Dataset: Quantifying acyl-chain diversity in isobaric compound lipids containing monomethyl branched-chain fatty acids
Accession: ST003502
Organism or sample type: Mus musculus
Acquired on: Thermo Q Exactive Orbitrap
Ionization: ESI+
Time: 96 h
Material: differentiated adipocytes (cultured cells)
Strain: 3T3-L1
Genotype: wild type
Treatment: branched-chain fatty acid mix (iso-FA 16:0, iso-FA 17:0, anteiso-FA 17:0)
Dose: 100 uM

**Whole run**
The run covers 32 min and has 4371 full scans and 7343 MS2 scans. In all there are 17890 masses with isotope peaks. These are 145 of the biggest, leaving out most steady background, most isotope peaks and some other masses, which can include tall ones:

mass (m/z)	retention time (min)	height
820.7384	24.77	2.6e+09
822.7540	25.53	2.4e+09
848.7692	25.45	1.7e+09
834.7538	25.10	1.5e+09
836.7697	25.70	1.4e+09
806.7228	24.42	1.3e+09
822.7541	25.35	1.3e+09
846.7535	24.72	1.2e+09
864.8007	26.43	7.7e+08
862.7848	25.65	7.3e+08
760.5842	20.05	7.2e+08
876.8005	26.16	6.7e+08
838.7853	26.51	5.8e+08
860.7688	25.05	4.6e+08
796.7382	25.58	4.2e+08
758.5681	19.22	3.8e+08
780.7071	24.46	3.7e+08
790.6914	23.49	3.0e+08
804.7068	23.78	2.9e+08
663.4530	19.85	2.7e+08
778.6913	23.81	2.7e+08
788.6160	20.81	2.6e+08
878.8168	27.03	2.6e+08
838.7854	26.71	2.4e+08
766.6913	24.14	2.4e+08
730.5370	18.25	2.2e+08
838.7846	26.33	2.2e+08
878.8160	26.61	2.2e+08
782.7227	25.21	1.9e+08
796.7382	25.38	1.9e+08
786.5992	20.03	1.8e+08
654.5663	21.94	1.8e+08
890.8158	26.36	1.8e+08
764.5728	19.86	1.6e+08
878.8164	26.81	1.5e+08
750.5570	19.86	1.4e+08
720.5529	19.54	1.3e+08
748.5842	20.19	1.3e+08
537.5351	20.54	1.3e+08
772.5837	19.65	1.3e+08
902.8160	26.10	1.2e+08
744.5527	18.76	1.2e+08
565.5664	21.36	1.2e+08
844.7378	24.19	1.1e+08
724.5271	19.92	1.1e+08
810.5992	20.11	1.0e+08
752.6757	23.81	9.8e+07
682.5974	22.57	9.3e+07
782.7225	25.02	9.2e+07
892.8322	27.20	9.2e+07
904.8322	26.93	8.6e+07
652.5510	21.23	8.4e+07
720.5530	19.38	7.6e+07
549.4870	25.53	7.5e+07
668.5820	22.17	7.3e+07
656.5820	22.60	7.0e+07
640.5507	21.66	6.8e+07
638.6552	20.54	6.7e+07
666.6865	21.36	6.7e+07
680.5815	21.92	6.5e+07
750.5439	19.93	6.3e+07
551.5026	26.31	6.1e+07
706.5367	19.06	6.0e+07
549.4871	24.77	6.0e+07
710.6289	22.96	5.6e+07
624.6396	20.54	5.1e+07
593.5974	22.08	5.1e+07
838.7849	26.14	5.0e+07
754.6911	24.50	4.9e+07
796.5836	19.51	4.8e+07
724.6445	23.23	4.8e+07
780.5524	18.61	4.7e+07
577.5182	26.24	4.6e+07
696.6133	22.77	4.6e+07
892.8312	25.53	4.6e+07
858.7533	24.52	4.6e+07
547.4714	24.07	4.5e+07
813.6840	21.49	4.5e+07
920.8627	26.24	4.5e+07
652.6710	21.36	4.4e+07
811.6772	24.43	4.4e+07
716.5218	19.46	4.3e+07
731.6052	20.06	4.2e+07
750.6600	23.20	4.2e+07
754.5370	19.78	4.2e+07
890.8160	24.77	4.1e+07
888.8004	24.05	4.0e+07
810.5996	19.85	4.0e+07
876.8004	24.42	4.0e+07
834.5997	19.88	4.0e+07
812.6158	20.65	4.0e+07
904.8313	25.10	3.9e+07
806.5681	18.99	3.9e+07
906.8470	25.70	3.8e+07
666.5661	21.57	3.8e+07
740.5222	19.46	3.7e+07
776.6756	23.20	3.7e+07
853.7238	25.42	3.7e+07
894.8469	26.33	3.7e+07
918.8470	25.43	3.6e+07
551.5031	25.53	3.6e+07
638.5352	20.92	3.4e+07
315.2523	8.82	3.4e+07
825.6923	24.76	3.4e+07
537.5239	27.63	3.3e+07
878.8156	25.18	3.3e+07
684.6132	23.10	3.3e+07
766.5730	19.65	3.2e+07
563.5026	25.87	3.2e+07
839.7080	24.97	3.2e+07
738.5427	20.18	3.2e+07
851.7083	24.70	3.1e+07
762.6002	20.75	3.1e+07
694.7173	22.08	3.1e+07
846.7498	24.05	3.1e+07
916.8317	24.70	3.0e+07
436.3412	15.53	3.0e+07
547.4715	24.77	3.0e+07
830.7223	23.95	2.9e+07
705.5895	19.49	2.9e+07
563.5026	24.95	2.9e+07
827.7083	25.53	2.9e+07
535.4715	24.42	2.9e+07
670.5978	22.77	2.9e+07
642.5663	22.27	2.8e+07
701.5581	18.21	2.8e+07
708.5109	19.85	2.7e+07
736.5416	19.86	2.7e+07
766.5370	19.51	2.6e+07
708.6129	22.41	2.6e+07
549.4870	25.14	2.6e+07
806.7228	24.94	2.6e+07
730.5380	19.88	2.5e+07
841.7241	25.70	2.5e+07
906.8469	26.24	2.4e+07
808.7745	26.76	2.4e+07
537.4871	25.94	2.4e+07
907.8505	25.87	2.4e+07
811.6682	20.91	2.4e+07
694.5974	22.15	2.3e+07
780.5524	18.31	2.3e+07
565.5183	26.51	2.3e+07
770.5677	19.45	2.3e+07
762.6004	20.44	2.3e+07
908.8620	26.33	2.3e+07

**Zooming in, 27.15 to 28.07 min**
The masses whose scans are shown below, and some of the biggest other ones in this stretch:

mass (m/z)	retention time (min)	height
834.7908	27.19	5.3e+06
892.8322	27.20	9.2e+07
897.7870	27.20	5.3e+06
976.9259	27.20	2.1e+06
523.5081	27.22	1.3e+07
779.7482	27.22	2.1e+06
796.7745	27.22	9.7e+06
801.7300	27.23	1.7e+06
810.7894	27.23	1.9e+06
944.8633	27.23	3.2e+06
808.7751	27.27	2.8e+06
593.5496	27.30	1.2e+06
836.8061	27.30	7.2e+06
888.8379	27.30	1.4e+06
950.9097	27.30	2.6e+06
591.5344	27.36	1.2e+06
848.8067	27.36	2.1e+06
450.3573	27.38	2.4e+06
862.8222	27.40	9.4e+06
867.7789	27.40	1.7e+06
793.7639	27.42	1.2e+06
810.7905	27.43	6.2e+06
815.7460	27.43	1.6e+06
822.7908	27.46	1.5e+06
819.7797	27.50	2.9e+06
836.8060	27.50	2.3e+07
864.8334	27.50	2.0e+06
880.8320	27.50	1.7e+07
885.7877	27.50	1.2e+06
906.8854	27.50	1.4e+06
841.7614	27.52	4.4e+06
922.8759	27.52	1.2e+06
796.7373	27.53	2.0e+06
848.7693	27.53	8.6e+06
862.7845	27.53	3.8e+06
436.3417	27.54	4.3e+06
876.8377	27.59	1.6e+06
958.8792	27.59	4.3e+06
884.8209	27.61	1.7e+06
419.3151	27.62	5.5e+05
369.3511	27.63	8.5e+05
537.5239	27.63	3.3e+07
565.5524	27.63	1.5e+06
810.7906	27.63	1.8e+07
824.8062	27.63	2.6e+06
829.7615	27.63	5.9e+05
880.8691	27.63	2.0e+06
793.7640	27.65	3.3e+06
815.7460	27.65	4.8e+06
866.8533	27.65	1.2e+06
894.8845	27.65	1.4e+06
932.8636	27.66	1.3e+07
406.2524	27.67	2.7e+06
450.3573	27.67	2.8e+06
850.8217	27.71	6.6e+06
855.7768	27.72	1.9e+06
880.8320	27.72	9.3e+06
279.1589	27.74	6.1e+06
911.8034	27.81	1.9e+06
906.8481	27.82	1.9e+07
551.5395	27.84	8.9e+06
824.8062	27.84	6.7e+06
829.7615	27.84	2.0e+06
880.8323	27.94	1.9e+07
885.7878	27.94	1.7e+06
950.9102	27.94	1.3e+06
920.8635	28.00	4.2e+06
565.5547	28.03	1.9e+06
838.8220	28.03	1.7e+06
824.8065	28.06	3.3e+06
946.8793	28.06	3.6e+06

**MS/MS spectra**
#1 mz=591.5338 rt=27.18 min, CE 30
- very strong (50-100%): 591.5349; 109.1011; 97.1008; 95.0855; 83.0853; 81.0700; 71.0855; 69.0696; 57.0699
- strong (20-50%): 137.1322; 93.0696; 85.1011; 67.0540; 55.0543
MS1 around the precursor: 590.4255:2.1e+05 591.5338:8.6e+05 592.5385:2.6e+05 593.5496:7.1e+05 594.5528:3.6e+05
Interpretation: The ion is C38H71O4+. Estimated probability 1.00.
Assigned peaks: 55.0543 = C4H7+; 57.0699 = C4H9+; 67.0540 = C5H7+; 69.0696 = C5H9+; 71.0855 = C5H11+; 81.0700 = C6H9+; 83.0853 = C6H11+; 85.1011 = C6H13+; 93.0696 = C7H9+; 95.0855 = C7H11+; 97.1008 = C7H13+; 109.1011 = C8H13+; 137.1322 = C10H17+; 591.5349 = precursor

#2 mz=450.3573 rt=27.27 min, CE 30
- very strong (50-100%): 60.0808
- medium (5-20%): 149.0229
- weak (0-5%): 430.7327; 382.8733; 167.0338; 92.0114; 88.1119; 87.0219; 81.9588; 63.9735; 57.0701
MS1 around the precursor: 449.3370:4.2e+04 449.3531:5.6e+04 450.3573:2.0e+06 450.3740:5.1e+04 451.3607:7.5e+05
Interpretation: The ion is C27H48NO4+. Estimated probability 0.97.
Assigned peaks: 60.0808 = C3H10N+; 149.0229 = C8H5O3+

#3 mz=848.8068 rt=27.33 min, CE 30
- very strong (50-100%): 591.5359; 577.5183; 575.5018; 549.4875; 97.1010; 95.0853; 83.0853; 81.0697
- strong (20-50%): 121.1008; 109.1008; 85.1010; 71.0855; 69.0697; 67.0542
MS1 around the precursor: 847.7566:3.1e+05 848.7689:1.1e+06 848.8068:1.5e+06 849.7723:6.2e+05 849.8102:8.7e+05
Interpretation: The ion is C54H106NO5+. This ion alone may not settle the call. Estimated probability 0.96.
Assigned peaks: 67.0542 = C5H7+; 69.0697 = C5H9+; 71.0855 = C5H11+; 81.0697 = C6H9+; 83.0853 = C6H11+; 85.1010 = C6H13+; 95.0853 = C7H11+; 97.1010 = C7H13+; 109.1008 = C8H13+; 121.1008 = C9H13+; 549.4875 = C35H65O4+; 577.5183 = C37H69O4+

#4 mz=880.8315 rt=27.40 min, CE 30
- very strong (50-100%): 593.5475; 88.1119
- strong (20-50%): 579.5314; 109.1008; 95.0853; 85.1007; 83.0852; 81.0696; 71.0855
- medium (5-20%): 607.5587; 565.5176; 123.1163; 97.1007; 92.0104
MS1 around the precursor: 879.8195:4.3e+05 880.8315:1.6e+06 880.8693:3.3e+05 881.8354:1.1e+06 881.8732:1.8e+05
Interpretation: The ion is C55H110NO6+. Estimated probability 1.00. Class: Glycerolipids.
Assigned peaks: 71.0855 = C5H11+; 81.0696 = C6H9+; 83.0852 = C6H11+; 85.1007 = C6H13+; 95.0853 = C7H11+; 97.1007 = C7H13+; 109.1008 = C8H13+; 123.1163 = C9H15+; 565.5176 = C36H69O4+; 579.5314 = C37H71O4+; 593.5475 = C38H73O4+

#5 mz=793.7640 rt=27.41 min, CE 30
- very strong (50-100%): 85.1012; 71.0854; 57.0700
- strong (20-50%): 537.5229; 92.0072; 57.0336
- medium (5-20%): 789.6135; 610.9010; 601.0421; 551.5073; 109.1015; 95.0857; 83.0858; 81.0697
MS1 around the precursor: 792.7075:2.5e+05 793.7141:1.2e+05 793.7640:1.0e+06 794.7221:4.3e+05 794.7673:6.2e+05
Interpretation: Likely formula C51H100O5 ([M+H]+, ion C51H101O5+). Estimated probability 0.92.
Assigned peaks: 57.0336 = C3H5O+; 57.0700 = C4H9+; 71.0854 = C5H11+; 81.0697 = C6H9+; 83.0858 = C6H11+; 85.1012 = C6H13+; 95.0857 = C7H11+; 109.1015 = C8H13+; 537.5229 = C35H69O3+

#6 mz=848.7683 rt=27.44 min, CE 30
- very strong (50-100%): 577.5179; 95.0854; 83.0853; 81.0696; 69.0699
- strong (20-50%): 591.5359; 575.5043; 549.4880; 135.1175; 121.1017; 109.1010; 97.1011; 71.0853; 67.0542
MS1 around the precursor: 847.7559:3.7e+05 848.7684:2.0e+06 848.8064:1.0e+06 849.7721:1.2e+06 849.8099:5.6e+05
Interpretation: triacylglycerol; TG 50:2; C53H98O6; [M+NH4]+.
Assigned peaks: 67.0542 = C5H7+; 69.0699 = C5H9+; 71.0853 = C5H11+; 81.0696 = C6H9+; 83.0853 = C6H11+; 95.0854 = C7H11+; 97.1011 = C7H13+; 109.1010 = C8H13+; 121.1017 = C9H13+; 549.4880 = C35H65O4+; 577.5179 = C37H69O4+

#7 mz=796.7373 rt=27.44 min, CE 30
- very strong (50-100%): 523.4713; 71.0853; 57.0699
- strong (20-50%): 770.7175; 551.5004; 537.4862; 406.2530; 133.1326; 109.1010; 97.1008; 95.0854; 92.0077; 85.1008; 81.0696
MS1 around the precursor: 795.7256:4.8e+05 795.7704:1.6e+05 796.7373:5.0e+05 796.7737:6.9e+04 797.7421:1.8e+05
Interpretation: The ion is C49H98NO6+. Estimated probability 1.00. Class: Glycerolipids.
Assigned peaks: 57.0699 = C4H9+; 71.0853 = C5H11+; 81.0696 = C6H9+; 85.1008 = C6H13+; 95.0854 = C7H11+; 97.1008 = C7H13+; 109.1010 = C8H13+; 523.4713 = C33H63O4+; 537.4862 = C34H65O4+; 551.5004 = C35H67O4+

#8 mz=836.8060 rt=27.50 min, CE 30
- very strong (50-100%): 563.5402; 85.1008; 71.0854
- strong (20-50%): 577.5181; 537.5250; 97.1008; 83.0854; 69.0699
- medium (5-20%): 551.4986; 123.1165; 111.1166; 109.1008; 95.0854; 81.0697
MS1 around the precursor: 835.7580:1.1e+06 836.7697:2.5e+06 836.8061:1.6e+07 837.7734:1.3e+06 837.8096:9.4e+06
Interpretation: Likely formula C53H102O5 ([M+NH4]+, ion C53H106NO5+). Estimated probability 0.98.
Assigned peaks: 69.0699 = C5H9+; 71.0854 = C5H11+; 81.0697 = C6H9+; 83.0854 = C6H11+; 85.1008 = C6H13+; 95.0854 = C7H11+; 97.1008 = C7H13+; 109.1008 = C8H13+; 111.1166 = C8H15+; 123.1165 = C9H15+; 563.5402 = C37H71O3+

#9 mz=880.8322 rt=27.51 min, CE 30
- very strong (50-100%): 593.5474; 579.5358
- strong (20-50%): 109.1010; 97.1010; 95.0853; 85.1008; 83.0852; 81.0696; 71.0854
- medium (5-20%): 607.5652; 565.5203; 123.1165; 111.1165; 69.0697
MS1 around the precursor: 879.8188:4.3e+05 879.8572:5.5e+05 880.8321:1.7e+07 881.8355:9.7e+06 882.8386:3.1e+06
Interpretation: Lipid: TG 52:0 (C55H106O6, [M+NH4]+).
Assigned peaks: 69.0697 = C5H9+; 71.0854 = C5H11+; 81.0696 = C6H9+; 83.0852 = C6H11+; 85.1008 = C6H13+; 95.0853 = C7H11+; 97.1010 = C7H13+; 109.1010 = C8H13+; 111.1165 = C8H15+; 123.1165 = C9H15+; 593.5474 = C38H73O4+; 607.5652 = C39H75O4+

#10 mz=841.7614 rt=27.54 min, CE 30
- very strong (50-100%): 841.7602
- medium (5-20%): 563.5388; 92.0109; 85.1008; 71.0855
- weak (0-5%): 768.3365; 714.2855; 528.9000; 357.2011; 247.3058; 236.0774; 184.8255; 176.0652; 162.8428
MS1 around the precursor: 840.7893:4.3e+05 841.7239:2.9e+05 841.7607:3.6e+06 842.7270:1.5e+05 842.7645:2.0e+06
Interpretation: Appears at about the same time as scan 8, and together they fit one molecule, C53H102O5, as [M+NH4]+ there and [M+Na]+ here. So this ion is probably C53H102NaO5+.
Assigned peaks: 71.0855 = C5H11+; 85.1008 = C6H13+; 563.5388 = C37H71O3+; 841.7602 = precursor

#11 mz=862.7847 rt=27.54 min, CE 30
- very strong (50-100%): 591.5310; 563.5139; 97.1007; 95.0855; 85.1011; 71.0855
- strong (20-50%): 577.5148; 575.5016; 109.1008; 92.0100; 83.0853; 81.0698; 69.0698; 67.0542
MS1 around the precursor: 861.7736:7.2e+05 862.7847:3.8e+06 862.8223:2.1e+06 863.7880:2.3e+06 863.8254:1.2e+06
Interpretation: Lipid: TG 51:2 (C54H100O6, [M+NH4]+).
Assigned peaks: 67.0542 = C5H7+; 69.0698 = C5H9+; 71.0855 = C5H11+; 81.0698 = C6H9+; 83.0853 = C6H11+; 85.1011 = C6H13+; 95.0855 = C7H11+; 97.1007 = C7H13+; 109.1008 = C8H13+; 575.5016 = C37H67O4+

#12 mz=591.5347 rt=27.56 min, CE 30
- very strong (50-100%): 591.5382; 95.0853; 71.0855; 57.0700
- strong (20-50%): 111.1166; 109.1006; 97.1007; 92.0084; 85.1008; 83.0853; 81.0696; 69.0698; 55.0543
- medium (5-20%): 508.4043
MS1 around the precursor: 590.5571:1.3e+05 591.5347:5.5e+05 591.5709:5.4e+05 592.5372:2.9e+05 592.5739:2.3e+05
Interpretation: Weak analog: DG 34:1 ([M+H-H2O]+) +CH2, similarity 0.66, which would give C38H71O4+. Tentative formulas, best first: C38H71O4+ 0.93. Assuming C38H71O4+: assigned product ions: 111.1166 C8H15+, 109.1006 C8H13+, 97.1007 C7H13+, 95.0853 C7H11+, 85.1008 C6H13+, 83.0853 C6H11+, 81.0696 C6H9+, 71.0855 C5H11+, 69.0698 C5H9+, 57.0700 C4H9+, 55.0543 C4H7+. The spectrum may be mixed.

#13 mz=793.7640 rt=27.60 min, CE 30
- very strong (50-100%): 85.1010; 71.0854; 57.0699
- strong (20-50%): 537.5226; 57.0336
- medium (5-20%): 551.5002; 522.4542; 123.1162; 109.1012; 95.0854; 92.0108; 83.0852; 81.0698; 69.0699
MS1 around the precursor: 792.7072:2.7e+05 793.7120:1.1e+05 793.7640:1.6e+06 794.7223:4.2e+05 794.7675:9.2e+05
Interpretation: Likely formula C51H100O5 ([M+H]+, ion C51H101O5+). Estimated probability 0.92.
Assigned peaks: 57.0336 = C3H5O+; 57.0699 = C4H9+; 69.0699 = C5H9+; 71.0854 = C5H11+; 81.0698 = C6H9+; 83.0852 = C6H11+; 85.1010 = C6H13+; 95.0854 = C7H11+; 109.1012 = C8H13+; 123.1162 = C9H15+; 537.5226 = C35H69O3+; 551.5002 = C35H67O4+

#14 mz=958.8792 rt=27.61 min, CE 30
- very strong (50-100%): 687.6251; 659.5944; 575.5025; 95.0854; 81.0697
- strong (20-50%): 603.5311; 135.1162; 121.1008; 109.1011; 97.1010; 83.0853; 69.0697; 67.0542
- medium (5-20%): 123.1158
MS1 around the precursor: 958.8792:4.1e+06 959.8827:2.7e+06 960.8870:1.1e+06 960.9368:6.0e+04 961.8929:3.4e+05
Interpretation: Lipid: TG 58:3 (C61H112O6, [M+NH4]+).
Assigned peaks: 67.0542 = C5H7+; 69.0697 = C5H9+; 81.0697 = C6H9+; 83.0853 = C6H11+; 95.0854 = C7H11+; 97.1010 = C7H13+; 109.1011 = C8H13+; 121.1008 = C9H13+; 123.1158 = C9H15+; 135.1162 = C10H15+; 575.5025 = C37H67O4+; 603.5311 = C39H71O4+; 659.5944 = C43H79O4+; 687.6251 = C45H83O4+

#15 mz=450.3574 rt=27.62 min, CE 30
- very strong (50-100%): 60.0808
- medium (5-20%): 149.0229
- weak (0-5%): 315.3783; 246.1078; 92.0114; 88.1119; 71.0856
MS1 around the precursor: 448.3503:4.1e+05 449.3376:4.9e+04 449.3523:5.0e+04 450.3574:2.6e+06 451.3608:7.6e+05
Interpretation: The ion is C27H48NO4+. This scan alone may not settle the call. Estimated probability 0.95.
Assigned peaks: 60.0808 = C3H10N+; 149.0229 = C8H5O3+

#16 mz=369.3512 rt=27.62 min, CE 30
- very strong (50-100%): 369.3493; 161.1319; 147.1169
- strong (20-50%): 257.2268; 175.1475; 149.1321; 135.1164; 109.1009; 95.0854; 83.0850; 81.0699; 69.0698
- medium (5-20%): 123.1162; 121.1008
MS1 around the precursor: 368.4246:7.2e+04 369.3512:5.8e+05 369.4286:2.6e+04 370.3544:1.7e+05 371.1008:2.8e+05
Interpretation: The ion is C27H45+. Estimated probability 1.00.
Assigned peaks: 69.0698 = C5H9+; 81.0699 = C6H9+; 83.0850 = C6H11+; 95.0854 = C7H11+; 109.1009 = C8H13+; 121.1008 = C9H13+; 123.1162 = C9H15+; 135.1164 = C10H15+; 147.1169 = C11H15+; 149.1321 = C11H17+; 161.1319 = C12H17+; 175.1475 = C13H19+; 369.3493 = precursor

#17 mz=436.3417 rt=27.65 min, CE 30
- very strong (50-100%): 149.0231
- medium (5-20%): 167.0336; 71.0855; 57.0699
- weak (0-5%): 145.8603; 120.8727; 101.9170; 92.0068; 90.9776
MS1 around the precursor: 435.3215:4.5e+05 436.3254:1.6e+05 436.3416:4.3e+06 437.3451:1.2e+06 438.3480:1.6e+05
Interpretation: Likely formula C26H42O4 ([M+NH4]+, ion C26H46NO4+). Estimated probability 0.93.
Assigned peaks: 57.0699 = C4H9+; 71.0855 = C5H11+; 149.0231 = C8H5O3+; 167.0336 = C8H7O4+
Chance of each structure for C26H42O4 [M+NH4]+: Dinonyl phthalate, CCCCCCCCCOC(=O)c1ccccc1C(=O)OCCCCCCCCC: 11%; Octyl decyl phthalate, CCCCCCCCCCOC(=O)c1ccccc1C(=O)OCCCCCCCC: 5%; 1-O-heptyl 2-O-undecyl benzene-1,2-dicarboxylate, CCCCCCCCCCCOC(=O)c1ccccc1C(=O)OCCCCCCC: 4%; bis(2-ethylheptyl) benzene-1,2-dicarboxylate, CCCCCC(CC)COC(=O)c1ccccc1C(=O)OCC(CC)CCCCC: 3%; other: 77%

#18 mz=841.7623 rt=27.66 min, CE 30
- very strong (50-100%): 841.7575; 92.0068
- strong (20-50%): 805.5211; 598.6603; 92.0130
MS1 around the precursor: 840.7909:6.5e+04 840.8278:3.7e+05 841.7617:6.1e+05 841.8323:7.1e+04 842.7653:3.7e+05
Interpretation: Appears at about the same time as scan 8, and the two masses fit one molecule, C53H102O5, as [M+NH4]+ there and [M+Na]+ here. That would make the ion C53H102NaO5+.

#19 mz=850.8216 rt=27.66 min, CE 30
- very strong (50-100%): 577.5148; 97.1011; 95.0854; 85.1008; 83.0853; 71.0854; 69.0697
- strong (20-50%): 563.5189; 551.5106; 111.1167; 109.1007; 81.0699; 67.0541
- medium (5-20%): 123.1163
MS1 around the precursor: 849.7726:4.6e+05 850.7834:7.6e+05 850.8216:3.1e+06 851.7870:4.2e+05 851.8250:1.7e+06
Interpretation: Likely formula C54H104O5 ([M+NH4]+, ion C54H108NO5+). Estimated probability 0.88.
Assigned peaks: 67.0541 = C5H7+; 69.0697 = C5H9+; 71.0854 = C5H11+; 81.0699 = C6H9+; 83.0853 = C6H11+; 85.1008 = C6H13+; 95.0854 = C7H11+; 97.1011 = C7H13+; 109.1007 = C8H13+; 111.1167 = C8H15+; 123.1163 = C9H15+

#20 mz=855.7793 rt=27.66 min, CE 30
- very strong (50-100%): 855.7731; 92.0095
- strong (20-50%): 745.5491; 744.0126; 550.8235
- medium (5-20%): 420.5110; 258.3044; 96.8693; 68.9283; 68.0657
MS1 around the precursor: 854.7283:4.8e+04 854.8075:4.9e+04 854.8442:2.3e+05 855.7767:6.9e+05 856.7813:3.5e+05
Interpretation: Appears at about the same time as scan 19, and together they fit one molecule, C54H104O5, as [M+NH4]+ there and [M+Na]+ here. The ion is then C54H104NaO5+.

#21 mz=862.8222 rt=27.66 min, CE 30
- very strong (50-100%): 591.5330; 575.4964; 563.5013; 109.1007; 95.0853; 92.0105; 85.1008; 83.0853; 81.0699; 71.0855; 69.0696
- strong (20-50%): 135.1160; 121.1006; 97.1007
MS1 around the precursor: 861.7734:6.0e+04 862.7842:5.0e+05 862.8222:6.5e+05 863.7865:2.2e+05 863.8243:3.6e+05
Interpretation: Best ion formula, uncertain: C55H108NO5+. Estimated probability 0.88. Class: Glycerolipids. This scan alone may not settle the call.
Assigned peaks: 69.0696 = C5H9+; 71.0855 = C5H11+; 81.0699 = C6H9+; 83.0853 = C6H11+; 85.1008 = C6H13+; 95.0853 = C7H11+; 97.1007 = C7H13+; 109.1007 = C8H13+; 121.1006 = C9H13+; 135.1160 = C10H15+; 563.5013 = C36H67O4+; 591.5330 = C38H71O4+

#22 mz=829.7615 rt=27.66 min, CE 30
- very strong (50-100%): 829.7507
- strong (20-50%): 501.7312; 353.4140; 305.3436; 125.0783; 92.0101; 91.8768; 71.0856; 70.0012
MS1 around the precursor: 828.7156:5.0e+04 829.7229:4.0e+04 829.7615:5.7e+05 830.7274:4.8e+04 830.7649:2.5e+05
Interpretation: Best ion formula, uncertain: C52H102NaO5+. This ion alone may not settle the call.

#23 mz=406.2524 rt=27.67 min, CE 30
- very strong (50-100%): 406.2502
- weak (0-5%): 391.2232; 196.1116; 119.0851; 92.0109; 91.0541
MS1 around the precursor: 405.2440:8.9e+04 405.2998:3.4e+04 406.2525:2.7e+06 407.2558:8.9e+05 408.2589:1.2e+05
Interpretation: Tentatively diAMS, CC(C)(c1ccccc1)c1ccc(Nc2ccc(C(C)(C)c3ccccc3)cc2)cc1 (C30H31N, [M+H]+). Estimated probability 0.68. Class: Benzene and substituted derivatives.
Assigned peaks: 91.0541 = C7H7+; 119.0851 = C9H11+; 196.1116 = C14H14N+; 406.2502 = precursor
Chance of each structure for C30H31N [M+H]+: diAMS, CC(C)(c1ccccc1)c1ccc(Nc2ccc(C(C)(C)c3ccccc3)cc2)cc1: 68%; other: 32%

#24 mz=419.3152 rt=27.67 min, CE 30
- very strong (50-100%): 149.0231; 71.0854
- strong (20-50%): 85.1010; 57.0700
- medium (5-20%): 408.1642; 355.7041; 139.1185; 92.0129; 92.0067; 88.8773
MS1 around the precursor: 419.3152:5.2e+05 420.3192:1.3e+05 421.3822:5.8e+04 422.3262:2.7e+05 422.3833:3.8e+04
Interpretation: Likely formula C26H42O4 ([M+H]+, ion C26H43O4+). Estimated probability 0.96.
Assigned peaks: 57.0700 = C4H9+; 71.0854 = C5H11+; 85.1010 = C6H13+; 149.0231 = C8H5O3+

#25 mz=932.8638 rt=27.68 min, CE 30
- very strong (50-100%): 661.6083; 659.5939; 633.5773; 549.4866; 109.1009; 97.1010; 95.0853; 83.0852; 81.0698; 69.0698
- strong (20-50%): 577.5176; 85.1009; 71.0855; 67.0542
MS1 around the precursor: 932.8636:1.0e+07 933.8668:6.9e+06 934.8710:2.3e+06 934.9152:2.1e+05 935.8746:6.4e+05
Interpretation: Level 3: TG 56:2 | C59H110O6 | [M+NH4]+.
Assigned peaks: 67.0542 = C5H7+; 69.0698 = C5H9+; 71.0855 = C5H11+; 81.0698 = C6H9+; 83.0852 = C6H11+; 85.1009 = C6H13+; 95.0853 = C7H11+; 97.1010 = C7H13+; 109.1009 = C8H13+; 549.4866 = C35H65O4+; 577.5176 = C37H69O4+; 659.5939 = C43H79O4+

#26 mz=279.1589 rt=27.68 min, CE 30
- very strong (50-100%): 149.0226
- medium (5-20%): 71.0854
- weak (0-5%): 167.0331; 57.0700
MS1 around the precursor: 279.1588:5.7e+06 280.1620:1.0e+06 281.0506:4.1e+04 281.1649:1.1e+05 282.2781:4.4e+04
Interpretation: Tentatively MEHP, CCCCC(CC)COC(=O)c1ccccc1C(=O)O (C16H22O4, [M+H]+). Estimated probability 0.66.
Assigned peaks: 57.0700 = C4H9+; 71.0854 = C5H11+; 149.0226 = C8H5O3+
Chance of each structure for C16H22O4 [M+H]+: MEHP, CCCCC(CC)COC(=O)c1ccccc1C(=O)O: 66%; Octyl hydrogen phthalate, CCCCCCCCOC(=O)c1ccccc1C(=O)O: 4%; other: 30%

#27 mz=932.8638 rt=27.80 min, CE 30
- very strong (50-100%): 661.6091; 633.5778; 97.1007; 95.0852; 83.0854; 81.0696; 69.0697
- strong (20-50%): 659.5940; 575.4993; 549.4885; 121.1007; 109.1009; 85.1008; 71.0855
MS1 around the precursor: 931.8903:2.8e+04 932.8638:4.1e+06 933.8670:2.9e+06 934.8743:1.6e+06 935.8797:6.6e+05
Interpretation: The ion is C59H114NO6+. Estimated probability 1.00.
Assigned peaks: 69.0697 = C5H9+; 71.0855 = C5H11+; 81.0696 = C6H9+; 83.0854 = C6H11+; 85.1008 = C6H13+; 95.0852 = C7H11+; 97.1007 = C7H13+; 109.1009 = C8H13+; 121.1007 = C9H13+; 633.5778 = C41H77O4+; 659.5940 = C43H79O4+; 661.6091 = C43H81O4+

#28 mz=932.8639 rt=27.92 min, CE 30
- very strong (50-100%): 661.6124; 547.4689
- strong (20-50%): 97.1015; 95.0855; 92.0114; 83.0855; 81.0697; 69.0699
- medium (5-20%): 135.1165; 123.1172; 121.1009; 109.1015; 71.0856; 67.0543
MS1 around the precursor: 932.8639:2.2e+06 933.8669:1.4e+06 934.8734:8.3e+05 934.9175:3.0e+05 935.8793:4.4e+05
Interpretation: The ion is C59H114NO6+. Estimated probability 0.99.
Assigned peaks: 67.0543 = C5H7+; 69.0699 = C5H9+; 71.0856 = C5H11+; 81.0697 = C6H9+; 83.0855 = C6H11+; 95.0855 = C7H11+; 97.1015 = C7H13+; 109.1015 = C8H13+; 121.1009 = C9H13+; 123.1172 = C9H15+; 135.1165 = C10H15+; 547.4689 = C35H63O4+; 661.6124 = C43H81O4+

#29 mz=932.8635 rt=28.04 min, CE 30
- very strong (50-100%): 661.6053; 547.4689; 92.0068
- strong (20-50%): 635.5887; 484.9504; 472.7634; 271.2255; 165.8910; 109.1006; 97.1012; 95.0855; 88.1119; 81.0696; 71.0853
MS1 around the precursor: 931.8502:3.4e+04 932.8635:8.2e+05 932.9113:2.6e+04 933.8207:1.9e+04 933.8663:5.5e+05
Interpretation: The ion is C59H114NO6+. Estimated probability 1.00.
Assigned peaks: 71.0853 = C5H11+; 81.0696 = C6H9+; 95.0855 = C7H11+; 97.1012 = C7H13+; 109.1006 = C8H13+; 271.2255 = C16H31O3+; 547.4689 = C35H63O4+

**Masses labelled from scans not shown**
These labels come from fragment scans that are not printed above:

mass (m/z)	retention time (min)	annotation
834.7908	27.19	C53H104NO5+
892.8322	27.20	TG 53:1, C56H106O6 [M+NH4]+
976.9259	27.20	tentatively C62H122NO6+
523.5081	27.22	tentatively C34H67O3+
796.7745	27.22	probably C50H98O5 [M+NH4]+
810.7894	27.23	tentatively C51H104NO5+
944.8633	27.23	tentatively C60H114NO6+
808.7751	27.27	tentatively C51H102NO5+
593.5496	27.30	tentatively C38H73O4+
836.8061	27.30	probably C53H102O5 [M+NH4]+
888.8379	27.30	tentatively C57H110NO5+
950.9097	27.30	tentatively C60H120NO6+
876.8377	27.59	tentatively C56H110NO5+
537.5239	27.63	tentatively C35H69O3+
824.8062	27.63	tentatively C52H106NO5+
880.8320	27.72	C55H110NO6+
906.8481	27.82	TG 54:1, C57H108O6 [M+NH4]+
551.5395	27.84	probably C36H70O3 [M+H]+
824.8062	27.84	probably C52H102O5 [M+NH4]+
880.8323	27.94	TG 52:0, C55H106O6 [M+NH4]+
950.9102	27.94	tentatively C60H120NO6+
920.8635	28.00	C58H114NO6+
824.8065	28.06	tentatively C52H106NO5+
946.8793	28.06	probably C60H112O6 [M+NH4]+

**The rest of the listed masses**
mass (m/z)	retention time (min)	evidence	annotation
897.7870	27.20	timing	probably [M+Na]+ of the molecule that gives 892.8322 (TG 53:1)
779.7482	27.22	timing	probably [M+H]+ of the molecule that gives 796.7745 (C50H98O5)
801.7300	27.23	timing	probably [M+Na]+ of the molecule that gives 796.7745 (C50H98O5)
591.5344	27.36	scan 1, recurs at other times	C38H71O4+ (perhaps background, or a peak's tail)
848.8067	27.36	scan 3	probably C54H106NO5+
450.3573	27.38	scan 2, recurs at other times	C27H48NO4+ (perhaps background, or a peak's tail)
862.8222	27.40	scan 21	tentatively C55H108NO5+
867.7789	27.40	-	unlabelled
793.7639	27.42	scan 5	probably C51H100O5 [M+H]+
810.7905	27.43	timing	probably [M+NH4]+ of the molecule that gives 793.7639 (C51H100O5)
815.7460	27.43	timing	probably [M+Na]+ of the molecule that gives 793.7639 (C51H100O5)
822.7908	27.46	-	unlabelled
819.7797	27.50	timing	probably [M+H]+ of the molecule that gives 836.8060 (C53H102O5)
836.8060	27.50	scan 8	probably C53H102O5 [M+NH4]+
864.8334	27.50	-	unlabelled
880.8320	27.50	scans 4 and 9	TG 52:0, C55H106O6 [M+NH4]+
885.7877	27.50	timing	probably [M+Na]+ of the molecule that gives 880.8320 (TG 52:0)
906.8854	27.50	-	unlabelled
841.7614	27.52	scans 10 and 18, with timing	probably [M+Na]+ of the molecule that gives 836.8060 (C53H102O5)
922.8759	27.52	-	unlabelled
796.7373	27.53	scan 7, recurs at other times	C49H98NO6+ (perhaps background, or a peak's tail)
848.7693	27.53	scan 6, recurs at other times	TG 50:2, C53H98O6 [M+NH4]+ (perhaps background, or a peak's tail)
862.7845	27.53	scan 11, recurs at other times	TG 51:2, C54H100O6 [M+NH4]+ (perhaps background, or a peak's tail)
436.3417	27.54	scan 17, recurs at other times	probably C26H42O4 [M+NH4]+ (perhaps background, or a peak's tail)
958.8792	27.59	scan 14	TG 58:3, C61H112O6 [M+NH4]+
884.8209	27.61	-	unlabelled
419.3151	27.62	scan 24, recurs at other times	probably C26H42O4 [M+H]+ (perhaps background, or a peak's tail)
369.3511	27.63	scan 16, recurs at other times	C27H45+ (perhaps background, or a peak's tail)
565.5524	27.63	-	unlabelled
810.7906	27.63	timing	probably [M+NH4]+ of the molecule that gives 793.7640 (C51H100O5)
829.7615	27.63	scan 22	tentatively C52H102NaO5+
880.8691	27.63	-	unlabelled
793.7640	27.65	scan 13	probably C51H100O5 [M+H]+
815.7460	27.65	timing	probably [M+Na]+ of the molecule that gives 793.7640 (C51H100O5)
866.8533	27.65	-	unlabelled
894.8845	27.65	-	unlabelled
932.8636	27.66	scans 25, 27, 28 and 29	TG 56:2, C59H110O6 [M+NH4]+
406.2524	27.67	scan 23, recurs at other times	tentatively diAMS, C30H31N [M+H]+, usually a lab contaminant (perhaps background, or a peak's tail)
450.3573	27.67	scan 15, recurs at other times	probably C27H48NO4+ (perhaps background, or a peak's tail)
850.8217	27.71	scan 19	probably C54H104O5 [M+NH4]+
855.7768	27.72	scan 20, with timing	probably [M+Na]+ of the molecule that gives 850.8217 (C54H104O5)
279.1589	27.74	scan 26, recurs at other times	tentatively MEHP, C16H22O4 [M+H]+, usually a lab contaminant (perhaps background, or a peak's tail)
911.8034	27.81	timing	probably [M+Na]+ of the molecule that gives 906.8481 (TG 54:1)
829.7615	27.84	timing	probably [M+Na]+ of the molecule that gives 824.8062 (C52H102O5)
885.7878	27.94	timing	probably [M+Na]+ of the molecule that gives 880.8323 (TG 52:0)
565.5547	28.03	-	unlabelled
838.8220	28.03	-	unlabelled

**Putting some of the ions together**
- At 27.20 min, 2 masses probably come from one molecule, TG 53:1 (C56H106O6): 892.8322 [M+NH4]+ and 897.7870 [M+Na]+.
- At 27.22 min, 3 masses probably come from one molecule, C50H98O5: 796.7745 [M+NH4]+, 779.7482 [M+H]+ and 801.7300 [M+Na]+.
- At 27.42 min, 3 masses probably come from one molecule, C51H100O5: 793.7639 [M+H]+, 815.7460 [M+Na]+ and 810.7905 [M+NH4]+.
- At 27.50 min, 2 masses probably come from one molecule, TG 52:0 (C55H106O6): 880.8320 [M+NH4]+ and 885.7877 [M+Na]+.
- At 27.50 min, 3 masses probably come from one molecule, C53H102O5: 836.8060 [M+NH4]+, 819.7797 [M+H]+ and 841.7614 [M+Na]+.
- At 27.65 min, 3 masses probably come from one molecule, C51H100O5: 793.7640 [M+H]+, 815.7460 [M+Na]+ and 810.7906 [M+NH4]+.
- At 27.71 min, 2 masses probably come from one molecule, C54H104O5: 850.8217 [M+NH4]+ and 855.7768 [M+Na]+.
- At 27.82 min, 2 masses probably come from one molecule, TG 54:1 (C57H108O6): 906.8481 [M+NH4]+ and 911.8034 [M+Na]+.
- At 27.84 min, 2 masses probably come from one molecule, C52H102O5: 824.8062 [M+NH4]+ and 829.7615 [M+Na]+.
- At 27.94 min, 2 masses probably come from one molecule, TG 52:0 (C55H106O6): 880.8323 [M+NH4]+ and 885.7878 [M+Na]+.